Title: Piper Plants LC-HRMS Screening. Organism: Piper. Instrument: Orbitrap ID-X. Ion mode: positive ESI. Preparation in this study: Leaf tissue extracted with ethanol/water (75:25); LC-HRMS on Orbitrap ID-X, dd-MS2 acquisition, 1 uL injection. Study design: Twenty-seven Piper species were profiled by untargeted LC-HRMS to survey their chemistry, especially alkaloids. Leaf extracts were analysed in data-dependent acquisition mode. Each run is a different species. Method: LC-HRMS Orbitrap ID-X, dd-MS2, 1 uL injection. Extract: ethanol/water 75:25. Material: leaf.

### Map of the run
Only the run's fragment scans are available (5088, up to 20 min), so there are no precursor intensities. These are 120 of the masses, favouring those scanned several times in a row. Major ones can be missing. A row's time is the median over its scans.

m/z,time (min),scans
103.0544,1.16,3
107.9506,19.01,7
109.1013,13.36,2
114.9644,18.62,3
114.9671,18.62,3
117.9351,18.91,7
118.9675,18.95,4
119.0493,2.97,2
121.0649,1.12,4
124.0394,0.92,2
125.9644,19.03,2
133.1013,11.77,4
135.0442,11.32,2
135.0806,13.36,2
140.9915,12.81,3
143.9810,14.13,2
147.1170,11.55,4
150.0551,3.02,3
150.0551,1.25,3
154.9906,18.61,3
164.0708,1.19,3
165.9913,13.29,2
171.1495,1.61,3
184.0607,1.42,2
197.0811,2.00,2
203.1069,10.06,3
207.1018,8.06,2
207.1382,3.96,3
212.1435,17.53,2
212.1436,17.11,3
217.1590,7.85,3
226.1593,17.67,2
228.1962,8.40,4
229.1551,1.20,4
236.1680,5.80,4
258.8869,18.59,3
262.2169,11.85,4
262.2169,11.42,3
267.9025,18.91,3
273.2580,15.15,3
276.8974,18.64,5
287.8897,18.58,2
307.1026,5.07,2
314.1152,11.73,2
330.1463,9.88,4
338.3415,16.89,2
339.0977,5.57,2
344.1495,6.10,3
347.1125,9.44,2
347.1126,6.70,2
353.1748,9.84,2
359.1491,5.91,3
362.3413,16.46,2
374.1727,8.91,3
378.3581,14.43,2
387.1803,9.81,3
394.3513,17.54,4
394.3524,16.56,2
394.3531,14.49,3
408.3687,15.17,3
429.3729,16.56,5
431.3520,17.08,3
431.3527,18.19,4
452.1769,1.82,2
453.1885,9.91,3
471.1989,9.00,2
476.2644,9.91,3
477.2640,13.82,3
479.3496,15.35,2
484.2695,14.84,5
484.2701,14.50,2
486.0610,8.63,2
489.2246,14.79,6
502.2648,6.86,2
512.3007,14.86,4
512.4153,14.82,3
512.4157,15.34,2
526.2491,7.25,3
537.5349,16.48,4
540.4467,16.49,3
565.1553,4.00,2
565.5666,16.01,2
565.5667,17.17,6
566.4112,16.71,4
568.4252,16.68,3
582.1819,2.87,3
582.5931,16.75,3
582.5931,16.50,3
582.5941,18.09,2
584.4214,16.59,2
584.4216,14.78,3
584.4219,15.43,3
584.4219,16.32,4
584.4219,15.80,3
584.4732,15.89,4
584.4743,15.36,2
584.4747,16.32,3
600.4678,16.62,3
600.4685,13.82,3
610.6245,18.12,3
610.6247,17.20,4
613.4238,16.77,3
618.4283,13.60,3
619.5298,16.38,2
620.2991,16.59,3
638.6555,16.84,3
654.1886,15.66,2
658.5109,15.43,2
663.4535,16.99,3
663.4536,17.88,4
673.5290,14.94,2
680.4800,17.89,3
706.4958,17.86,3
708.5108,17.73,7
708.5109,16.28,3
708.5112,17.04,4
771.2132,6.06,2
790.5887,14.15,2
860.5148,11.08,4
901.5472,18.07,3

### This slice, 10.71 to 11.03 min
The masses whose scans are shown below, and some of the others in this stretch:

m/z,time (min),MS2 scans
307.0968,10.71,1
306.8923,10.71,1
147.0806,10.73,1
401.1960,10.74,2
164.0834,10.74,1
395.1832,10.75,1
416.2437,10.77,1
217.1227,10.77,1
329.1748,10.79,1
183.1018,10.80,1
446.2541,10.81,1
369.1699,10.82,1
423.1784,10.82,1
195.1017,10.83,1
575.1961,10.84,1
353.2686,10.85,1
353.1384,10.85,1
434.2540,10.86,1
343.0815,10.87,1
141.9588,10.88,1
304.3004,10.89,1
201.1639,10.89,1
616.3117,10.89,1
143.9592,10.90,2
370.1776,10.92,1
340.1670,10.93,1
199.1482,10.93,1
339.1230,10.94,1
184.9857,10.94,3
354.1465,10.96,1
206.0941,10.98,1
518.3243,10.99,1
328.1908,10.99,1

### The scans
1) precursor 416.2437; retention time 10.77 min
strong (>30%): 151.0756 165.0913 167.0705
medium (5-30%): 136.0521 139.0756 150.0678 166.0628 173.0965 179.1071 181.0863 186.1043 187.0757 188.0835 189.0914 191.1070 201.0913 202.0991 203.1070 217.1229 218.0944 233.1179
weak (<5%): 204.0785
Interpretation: Ion formula C24H34NO5+; adduct and structure open. Estimated probability 1.00.
Peaks: 139.0756: C8H11O2+ | 151.0756: C9H11O2+ | 165.0913: C10H13O2+ | 167.0705: C9H11O3+ | 173.0965: C12H13O+ | 179.1071: C11H15O2+ | 181.0863: C10H13O3+ | 187.0757: C12H11O2+ | 189.0914: C12H13O2+ | 191.1070: C12H15O2+ | 201.0913: C13H13O2+ | 202.0991: C13H14O2+• | 203.1070: C13H15O2+ | 217.1229: C14H17O2+ | 233.1179: C14H17O3+

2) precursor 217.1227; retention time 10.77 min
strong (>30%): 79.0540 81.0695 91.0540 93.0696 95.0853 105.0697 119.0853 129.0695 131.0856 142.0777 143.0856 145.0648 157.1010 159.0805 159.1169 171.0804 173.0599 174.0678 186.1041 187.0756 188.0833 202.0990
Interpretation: Ion formula C14H17O2+; adduct and structure open. Estimated probability 1.00.
Peaks: 79.0540: C6H7+ | 81.0695: C6H9+ | 91.0540: C7H7+ | 93.0696: C7H9+ | 95.0853: C7H11+ | 105.0697: C8H9+ | 119.0853: C9H11+ (loss of C5H6O2) | 129.0695: C10H9+ (loss of C4H8O2) | 131.0856: C10H11+ (loss of C4H6O2) | 142.0777: C11H10+• | 143.0856: C11H11+ (loss of C3H6O2) | 145.0648: C10H9O+ (loss of C4H8O) | 157.1010: C12H13+ (loss of C2H4O2) | 159.0805: C11H11O+ (loss of C3H6O) | 159.1169: C12H15+ (loss of C2H2O2) | 171.0804: C12H11O+ (loss of C2H6O) | 173.0599: C11H9O2+ (loss of C3H8) | 174.0678: C11H10O2+• | 186.1041: C13H14O+• | 187.0756: C12H11O2+ (loss of C2H6) | 188.0833: C12H12O2+• | 202.0990: C13H14O2+•

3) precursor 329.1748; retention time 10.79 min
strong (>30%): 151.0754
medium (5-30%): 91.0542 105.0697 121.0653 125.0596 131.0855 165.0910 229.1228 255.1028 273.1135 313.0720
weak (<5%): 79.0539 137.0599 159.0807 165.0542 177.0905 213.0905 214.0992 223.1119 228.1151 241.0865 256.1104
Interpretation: Ion C20H25O4+, likely [M+H]+ of C20H24O4; structure open. Estimated probability 0.77.
Peaks: 79.0539: C6H7+ | 91.0542: C7H7+ | 105.0697: C8H9+ | 121.0653: C8H9O+ | 125.0596: C7H9O2+ | 131.0855: C10H11+ | 137.0599: C8H9O2+ | 151.0754: C9H11O2+ | 159.0807: C11H11O+ | 165.0542: C9H9O3+ | 165.0910: C10H13O2+ | 177.0905: C11H13O2+ | 213.0905: C14H13O2+ | 223.1119: C16H15O+ | 229.1228: C15H17O2+ | 241.0865: C15H13O3+ (loss of C5H12O)

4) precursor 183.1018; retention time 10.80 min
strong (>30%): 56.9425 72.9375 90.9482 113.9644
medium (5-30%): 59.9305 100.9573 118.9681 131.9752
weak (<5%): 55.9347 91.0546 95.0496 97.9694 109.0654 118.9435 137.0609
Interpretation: Ion formula probably C10H15O3+. The call may need more than this one scan. Much of the strong signal is not assigned to this ion.

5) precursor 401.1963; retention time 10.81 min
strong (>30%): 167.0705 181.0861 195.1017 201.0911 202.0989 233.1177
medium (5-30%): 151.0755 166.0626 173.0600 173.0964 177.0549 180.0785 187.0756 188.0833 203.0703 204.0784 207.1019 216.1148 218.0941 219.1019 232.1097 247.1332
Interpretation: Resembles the [M+H-H2O]+ spectrum of 3,4-dimethyl-2,5-bis(3,4,5-trimethoxyphenyl)oxolane (COc1cc(C2OC(c3cc(OC)c(OC)c(OC)c3)C(C)C2C)cc(OC)c1OC, m/z 415.2115); the precursor differs by -CH2. Ion formula C23H29O6+. Treat the relationship as a lead only.
Peaks: 151.0755: C9H11O2+ | 166.0626: C9H10O3+• | 167.0705: C9H11O3+ | 173.0600: C11H9O2+ | 173.0964: C12H13O+ | 180.0785: C10H12O3+• | 181.0861: C10H13O3+ | 187.0756: C12H11O2+ | 188.0833: C12H12O2+• | 195.1017: C11H15O3+ | 201.0911: C13H13O2+ | 202.0989: C13H14O2+• | 203.0703: C12H11O3+ | 204.0784: C12H12O3+• | 216.1148: C14H16O2+• | 218.0941: C13H14O3+• | 219.1019: C13H15O3+ | 233.1177: C14H17O3+ | 247.1332: C15H19O3+

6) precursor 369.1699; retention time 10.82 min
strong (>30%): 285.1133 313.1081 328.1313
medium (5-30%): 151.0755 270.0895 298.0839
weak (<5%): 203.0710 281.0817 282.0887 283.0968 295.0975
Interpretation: Ion formula C22H25O5+; adduct and structure open.

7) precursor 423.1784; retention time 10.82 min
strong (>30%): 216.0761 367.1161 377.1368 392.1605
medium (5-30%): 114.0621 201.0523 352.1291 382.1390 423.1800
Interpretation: Ion formula C23H28NaO6+; adduct and structure open. Another ion of the same compound would help confirm this. Estimated probability 0.98.
Peaks: 201.0523: C10H10NaO3+ | 216.0761: C11H13NaO3+• | 367.1161: C19H20NaO6+ (loss of C4H8) | 377.1368: C21H22NaO5+ (loss of C2H6O) | 382.1390: C20H23NaO6+• | 423.1800: C23H28NaO6+ (precursor)

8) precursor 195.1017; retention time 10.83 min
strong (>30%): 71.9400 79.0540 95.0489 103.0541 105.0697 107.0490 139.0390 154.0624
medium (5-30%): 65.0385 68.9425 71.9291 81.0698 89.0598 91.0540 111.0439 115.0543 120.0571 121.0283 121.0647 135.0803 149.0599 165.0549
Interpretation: Ion C11H15O3+, likely [M+H]+ of C11H14O3; structure open. Estimated probability 0.97.
Peaks: 65.0385: C5H5+ | 79.0540: C6H7+ | 81.0698: C6H9+ | 91.0540: C7H7+ | 95.0489: C6H7O+ | 103.0541: C8H7+ (loss of C3H8O3) | 105.0697: C8H9+ (loss of C3H6O3) | 107.0490: C7H7O+ (loss of C4H8O2) | 111.0439: C6H7O2+ (loss of C5H8O) | 115.0543: C9H7+ | 120.0571: C8H8O+• | 121.0283: C7H5O2+ (loss of C4H10O) | 121.0647: C8H9O+ (loss of C3H6O2) | 135.0803: C9H11O+ (loss of C2H4O2) | 139.0390: C7H7O3+ (loss of C4H8) | 149.0599: C9H9O2+ (loss of C2H6O) | 154.0624: C8H10O3+• | 165.0549: C9H9O3+ (loss of C2H6)
Chance of each structure for C11H14O3 [M+H]+: Methoxyeugenol, C=CCc1cc(OC)c(O)c(OC)c1, p=24% | other, p=76%

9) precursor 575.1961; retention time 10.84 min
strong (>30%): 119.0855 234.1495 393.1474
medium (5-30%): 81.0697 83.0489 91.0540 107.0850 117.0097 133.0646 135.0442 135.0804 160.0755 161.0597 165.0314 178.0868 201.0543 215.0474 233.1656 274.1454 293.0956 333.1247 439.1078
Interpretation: Low-mass fragments fit 135.0804 C9H11O+, 119.0855 C9H11+, 107.0850 C8H11+, 91.0540 C7H7+, 83.0489 C5H7O+, 81.0697 C6H9+. Formula: undetermined. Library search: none.

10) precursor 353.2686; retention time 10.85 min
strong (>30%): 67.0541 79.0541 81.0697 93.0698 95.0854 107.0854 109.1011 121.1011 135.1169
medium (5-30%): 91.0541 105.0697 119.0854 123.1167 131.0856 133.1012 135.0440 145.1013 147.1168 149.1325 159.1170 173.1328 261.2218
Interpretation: [M+H]+ of MG 18:3, C21H36O4. Estimated probability 0.92.
Peaks: 67.0541: C5H7+ | 79.0541: C6H7+ | 81.0697: C6H9+ | 91.0541: C7H7+ | 93.0698: C7H9+ | 95.0854: C7H11+ | 105.0697: C8H9+ | 107.0854: C8H11+ | 109.1011: C8H13+ | 119.0854: C9H11+ | 121.1011: C9H13+ | 123.1167: C9H15+ | 131.0856: C10H11+ | 133.1012: C10H13+ | 135.0440: C8H7O2+ | 135.1169: C10H15+ | 145.1013: C11H13+ | 147.1168: C11H15+ | 149.1325: C11H17+ | 159.1170: C12H15+ | 173.1328: C13H17+ | 261.2218: C18H29O+ (loss of C3H8O3)

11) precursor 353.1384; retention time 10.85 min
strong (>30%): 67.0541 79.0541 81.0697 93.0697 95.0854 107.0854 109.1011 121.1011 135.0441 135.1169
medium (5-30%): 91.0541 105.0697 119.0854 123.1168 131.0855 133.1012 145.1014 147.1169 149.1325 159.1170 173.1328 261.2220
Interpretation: Ion formula probably C21H21O5+. Estimated probability 0.52.
Peaks: 67.0541: C5H7+ | 79.0541: C6H7+ | 81.0697: C6H9+ | 91.0541: C7H7+ | 93.0697: C7H9+ | 95.0854: C7H11+ | 105.0697: C8H9+ | 107.0854: C8H11+ | 109.1011: C8H13+ | 119.0854: C9H11+ | 121.1011: C9H13+ | 123.1168: C9H15+ | 131.0855: C10H11+ | 133.1012: C10H13+ | 135.0441: C8H7O2+ | 135.1169: C10H15+ | 145.1014: C11H13+ | 147.1169: C11H15+ | 159.1170: C12H15+ | 173.1328: C13H17+

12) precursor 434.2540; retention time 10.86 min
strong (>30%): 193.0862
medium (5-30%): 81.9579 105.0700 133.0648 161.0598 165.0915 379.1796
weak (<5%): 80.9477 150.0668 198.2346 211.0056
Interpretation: Ion C24H36NO6+, likely [M+NH4]+ of C24H32O6; structure open. Estimated probability 0.96. Class: Benzene and substituted derivatives.
Peaks: 105.0700: C8H9+ | 133.0648: C9H9O+ | 161.0598: C10H9O2+ | 165.0915: C10H13O2+ | 193.0862: C11H13O3+
Chance of each structure for C24H32O6 [M+NH4]+: C=CCc1cc(OC)c(OC(C)C(OCC)c2ccc(OC)c(OC)c2)c(OC)c1 (in silico), p=13% | C=CCc1cc(OC)c(OC(C)C(OC(C)C)c2ccc(O)c(OC)c2)c(OC)c1, p=13% | other, p=74%

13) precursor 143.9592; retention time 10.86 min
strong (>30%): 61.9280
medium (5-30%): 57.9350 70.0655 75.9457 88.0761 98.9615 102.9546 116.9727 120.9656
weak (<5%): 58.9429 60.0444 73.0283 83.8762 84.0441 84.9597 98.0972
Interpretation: Reads as inorganic or metal-containing ion. Estimated probability 0.80.

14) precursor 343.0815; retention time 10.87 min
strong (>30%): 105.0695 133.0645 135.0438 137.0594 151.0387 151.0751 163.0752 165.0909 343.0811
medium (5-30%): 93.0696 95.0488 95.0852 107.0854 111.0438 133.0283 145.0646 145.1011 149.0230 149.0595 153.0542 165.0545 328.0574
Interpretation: Ion C18H15O7+, likely [M+H]+ of C18H14O7; structure open. Estimated probability 0.83.
Peaks: 93.0696: C7H9+ | 95.0488: C6H7O+ | 105.0695: C8H9+ | 111.0438: C6H7O2+ | 133.0283: C8H5O2+ | 133.0645: C9H9O+ | 135.0438: C8H7O2+ | 137.0594: C8H9O2+ | 145.0646: C10H9O+ | 149.0230: C8H5O3+ | 149.0595: C9H9O2+ | 151.0387: C8H7O3+ | 153.0542: C8H9O3+ | 163.0752: C10H11O2+ | 165.0545: C9H9O3+ | 328.0574: C17H12O7+• | 343.0811: C18H15O7+ (precursor)

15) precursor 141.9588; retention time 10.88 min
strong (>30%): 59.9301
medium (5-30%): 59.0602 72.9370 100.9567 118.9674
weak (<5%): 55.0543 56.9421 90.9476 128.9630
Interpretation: Reads as inorganic or metal-containing ion. Estimated probability 0.80.

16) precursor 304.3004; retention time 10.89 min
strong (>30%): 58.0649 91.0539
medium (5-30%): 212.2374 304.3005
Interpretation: Likely Benzododecinium, CCCCCCCCCCCC[N+](C)(C)Cc1ccccc1 or a close isomer (C21H38N, [M]+). Estimated probability 0.82. Class: Benzene and substituted derivatives.
Peaks: 58.0649: C3H8N+ | 91.0539: C7H7+ | 212.2374: C14H30N+ (loss of C7H8) | 304.3005: C21H38N+ (precursor)

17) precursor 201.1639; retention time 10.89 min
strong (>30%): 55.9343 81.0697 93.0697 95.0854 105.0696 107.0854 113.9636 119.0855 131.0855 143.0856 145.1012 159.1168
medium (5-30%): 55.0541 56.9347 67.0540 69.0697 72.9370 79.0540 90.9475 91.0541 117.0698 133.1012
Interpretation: Ion formula C15H21+; adduct and structure open. Estimated probability 1.00.
Peaks: 55.0541: C4H7+ | 67.0540: C5H7+ | 69.0697: C5H9+ | 79.0540: C6H7+ | 81.0697: C6H9+ | 91.0541: C7H7+ | 93.0697: C7H9+ | 95.0854: C7H11+ | 105.0696: C8H9+ (loss of C7H12) | 107.0854: C8H11+ (loss of C7H10) | 117.0698: C9H9+ (loss of C6H12) | 119.0855: C9H11+ (loss of C6H10) | 131.0855: C10H11+ (loss of C5H10) | 133.1012: C10H13+ (loss of C5H8) | 143.0856: C11H11+ (loss of C4H10) | 145.1012: C11H13+ (loss of C4H8) | 159.1168: C12H15+ (loss of C3H6)

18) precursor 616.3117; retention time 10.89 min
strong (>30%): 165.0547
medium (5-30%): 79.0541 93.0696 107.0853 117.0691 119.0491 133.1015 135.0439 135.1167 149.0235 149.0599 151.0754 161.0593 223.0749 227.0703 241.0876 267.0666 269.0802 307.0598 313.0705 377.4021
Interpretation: Low-mass fragments fit 151.0754 C9H11O2+, 135.1167 C10H15+, 133.1015 C10H13+, 107.0853 C8H11+, 93.0696 C7H9+, 79.0541 C6H7+. Formula: undetermined. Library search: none.

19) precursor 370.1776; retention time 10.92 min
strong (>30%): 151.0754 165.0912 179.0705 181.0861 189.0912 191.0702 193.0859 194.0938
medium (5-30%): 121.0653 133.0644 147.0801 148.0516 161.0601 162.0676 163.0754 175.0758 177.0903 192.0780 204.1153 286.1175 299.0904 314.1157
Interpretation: Precursor loses C4H8 to 314.1157. Formula candidates: C18H29NO5P+, score 0.53. If C18H29NO5P+: peaks explained: 314.1157 C14H21NO5P+, 194.0938 C7H17NO3P+, 192.0780 C7H15NO3P+, 189.0912 C12H13O2+, 177.0903 C11H13O2+, 175.0758 C11H11O2+, 165.0912 C10H13O2+, 163.0754 C10H11O2+, 161.0601 C10H9O2+, 151.0754 C9H11O2+, 147.0801 C10H11O+, 133.0644 C9H9O+, 121.0653 C8H9O+. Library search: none.

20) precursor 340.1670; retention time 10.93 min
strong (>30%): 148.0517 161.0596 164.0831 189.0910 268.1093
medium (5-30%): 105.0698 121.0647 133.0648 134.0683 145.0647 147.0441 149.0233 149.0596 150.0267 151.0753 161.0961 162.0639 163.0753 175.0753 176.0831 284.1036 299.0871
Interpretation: Precursor loses C4H8 to 284.1036. Low-mass fragments fit 151.0753 C9H11O2+, 121.0647 C8H9O+, 105.0698 C8H9+. Formula candidates: C19H22N3O3+, score 0.09. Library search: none.

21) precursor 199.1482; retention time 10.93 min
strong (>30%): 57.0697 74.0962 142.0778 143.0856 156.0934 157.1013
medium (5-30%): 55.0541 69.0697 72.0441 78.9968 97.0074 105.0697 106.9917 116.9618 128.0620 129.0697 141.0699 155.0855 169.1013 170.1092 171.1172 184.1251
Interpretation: Ion formula C15H19+; adduct and structure open. Estimated probability 1.00.
Peaks: 55.0541: C4H7+ | 57.0697: C4H9+ | 69.0697: C5H9+ | 105.0697: C8H9+ (loss of C7H10) | 128.0620: C10H8+• | 129.0697: C10H9+ (loss of C5H10) | 141.0699: C11H9+ (loss of C4H10) | 142.0778: C11H10+• | 143.0856: C11H11+ (loss of C4H8) | 155.0855: C12H11+ (loss of C3H8) | 156.0934: C12H12+• | 157.1013: C12H13+ (loss of C3H6) | 169.1013: C13H13+ (loss of C2H6) | 170.1092: C13H14+• | 171.1172: C13H15+ (loss of C2H4) | 184.1251: C14H16+•

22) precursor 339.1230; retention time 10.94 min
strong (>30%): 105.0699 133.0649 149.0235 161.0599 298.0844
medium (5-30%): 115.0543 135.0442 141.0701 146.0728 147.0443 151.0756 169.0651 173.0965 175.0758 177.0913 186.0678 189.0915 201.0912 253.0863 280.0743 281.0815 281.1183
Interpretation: Ion formula C20H19O5+; adduct and structure open. Estimated probability 0.92.
Peaks: 105.0699: C8H9+ | 115.0543: C9H7+ | 133.0649: C9H9O+ | 135.0442: C8H7O2+ | 141.0701: C11H9+ | 147.0443: C9H7O2+ | 149.0235: C8H5O3+ | 151.0756: C9H11O2+ | 161.0599: C10H9O2+ | 169.0651: C12H9O+ | 173.0965: C12H13O+ | 175.0758: C11H11O2+ | 177.0913: C11H13O2+ | 186.0678: C12H10O2+• | 189.0915: C12H13O2+ | 201.0912: C13H13O2+ | 253.0863: C16H13O3+ (loss of C4H6O2) | 281.0815: C17H13O4+ (loss of C3H6O) | 298.0844: C17H14O5+•

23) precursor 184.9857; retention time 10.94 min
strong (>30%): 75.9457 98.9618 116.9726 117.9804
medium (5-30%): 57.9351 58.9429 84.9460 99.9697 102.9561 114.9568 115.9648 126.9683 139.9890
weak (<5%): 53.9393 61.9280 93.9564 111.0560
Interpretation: Reads as inorganic or metal-containing ion. Estimated probability 0.80.

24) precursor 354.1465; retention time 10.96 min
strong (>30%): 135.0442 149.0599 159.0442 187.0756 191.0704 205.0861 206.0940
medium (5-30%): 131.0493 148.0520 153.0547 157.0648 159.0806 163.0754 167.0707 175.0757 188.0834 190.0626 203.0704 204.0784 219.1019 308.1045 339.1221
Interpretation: Probably not a sample metabolite as such: calcium adduct ion, CaC15H26N2O5+. Estimated probability 0.66.

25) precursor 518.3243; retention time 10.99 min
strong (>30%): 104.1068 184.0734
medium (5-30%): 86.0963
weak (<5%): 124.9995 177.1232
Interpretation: Level 3: LPC 18:3 | C26H48NO7P | [M+H]+. Double-bond position and branching are not determined.
Peaks: 86.0963: C5H12N+ | 104.1068: C5H14NO+ | 184.0734: C5H15NO4P+

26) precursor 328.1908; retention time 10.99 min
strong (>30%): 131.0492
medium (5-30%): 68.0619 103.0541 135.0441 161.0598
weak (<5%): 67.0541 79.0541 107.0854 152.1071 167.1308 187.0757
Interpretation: Ion formula C20H26NO3+; adduct and structure open. Estimated probability 1.00.
Peaks: 103.0541: C8H7+ | 131.0492: C9H7O+ | 135.0441: C8H7O2+ | 161.0598: C10H9O2+

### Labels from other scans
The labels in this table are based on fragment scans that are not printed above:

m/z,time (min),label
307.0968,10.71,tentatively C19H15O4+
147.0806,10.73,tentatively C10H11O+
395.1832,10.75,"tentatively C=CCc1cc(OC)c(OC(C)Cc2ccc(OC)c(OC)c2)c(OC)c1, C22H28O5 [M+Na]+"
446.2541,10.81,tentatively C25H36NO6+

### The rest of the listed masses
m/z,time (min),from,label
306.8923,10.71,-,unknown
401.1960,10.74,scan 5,C23H29O6+
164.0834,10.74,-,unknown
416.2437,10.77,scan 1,C24H34NO5+
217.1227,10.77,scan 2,C14H17O2+
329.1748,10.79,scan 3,probably C20H24O4 [M+H]+
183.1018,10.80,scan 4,tentatively C10H15O3+ (the spectrum may be mixed)
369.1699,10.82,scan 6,probably C22H25O5+
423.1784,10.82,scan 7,probably C23H28NaO6+
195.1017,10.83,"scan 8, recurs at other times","probably C11H14O3 [M+H]+ (perhaps background, or a peak's tail)"
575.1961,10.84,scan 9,unknown
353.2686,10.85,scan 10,"MG 18:3, C21H36O4 [M+H]+"
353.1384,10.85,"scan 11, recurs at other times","tentatively C21H21O5+ (perhaps background, or a peak's tail)"
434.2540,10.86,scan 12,probably C24H32O6 [M+NH4]+
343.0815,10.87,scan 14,probably C18H14O7 [M+H]+
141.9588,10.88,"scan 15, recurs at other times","probably an inorganic or metal-containing ion (perhaps background, or a peak's tail)"
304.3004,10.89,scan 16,"likely Benzododecinium or an isomer, C21H38N [M]+, usually a lab contaminant"
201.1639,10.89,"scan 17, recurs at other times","C15H21+ (perhaps background, or a peak's tail)"
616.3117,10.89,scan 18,unknown
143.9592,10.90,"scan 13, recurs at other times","probably an inorganic or metal-containing ion (perhaps background, or a peak's tail)"
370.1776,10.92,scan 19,unknown
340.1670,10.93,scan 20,unknown
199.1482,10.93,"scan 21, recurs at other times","C15H19+ (perhaps background, or a peak's tail)"
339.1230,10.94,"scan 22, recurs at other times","C20H19O5+ (perhaps background, or a peak's tail)"
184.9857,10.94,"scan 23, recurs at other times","probably an inorganic or metal-containing ion (perhaps background, or a peak's tail)"
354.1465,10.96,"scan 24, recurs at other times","probably a calcium adduct ion (perhaps background, or a peak's tail)"
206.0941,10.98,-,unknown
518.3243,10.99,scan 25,"LPC 18:3, C26H48NO7P [M+H]+"
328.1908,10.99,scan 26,C20H26NO3+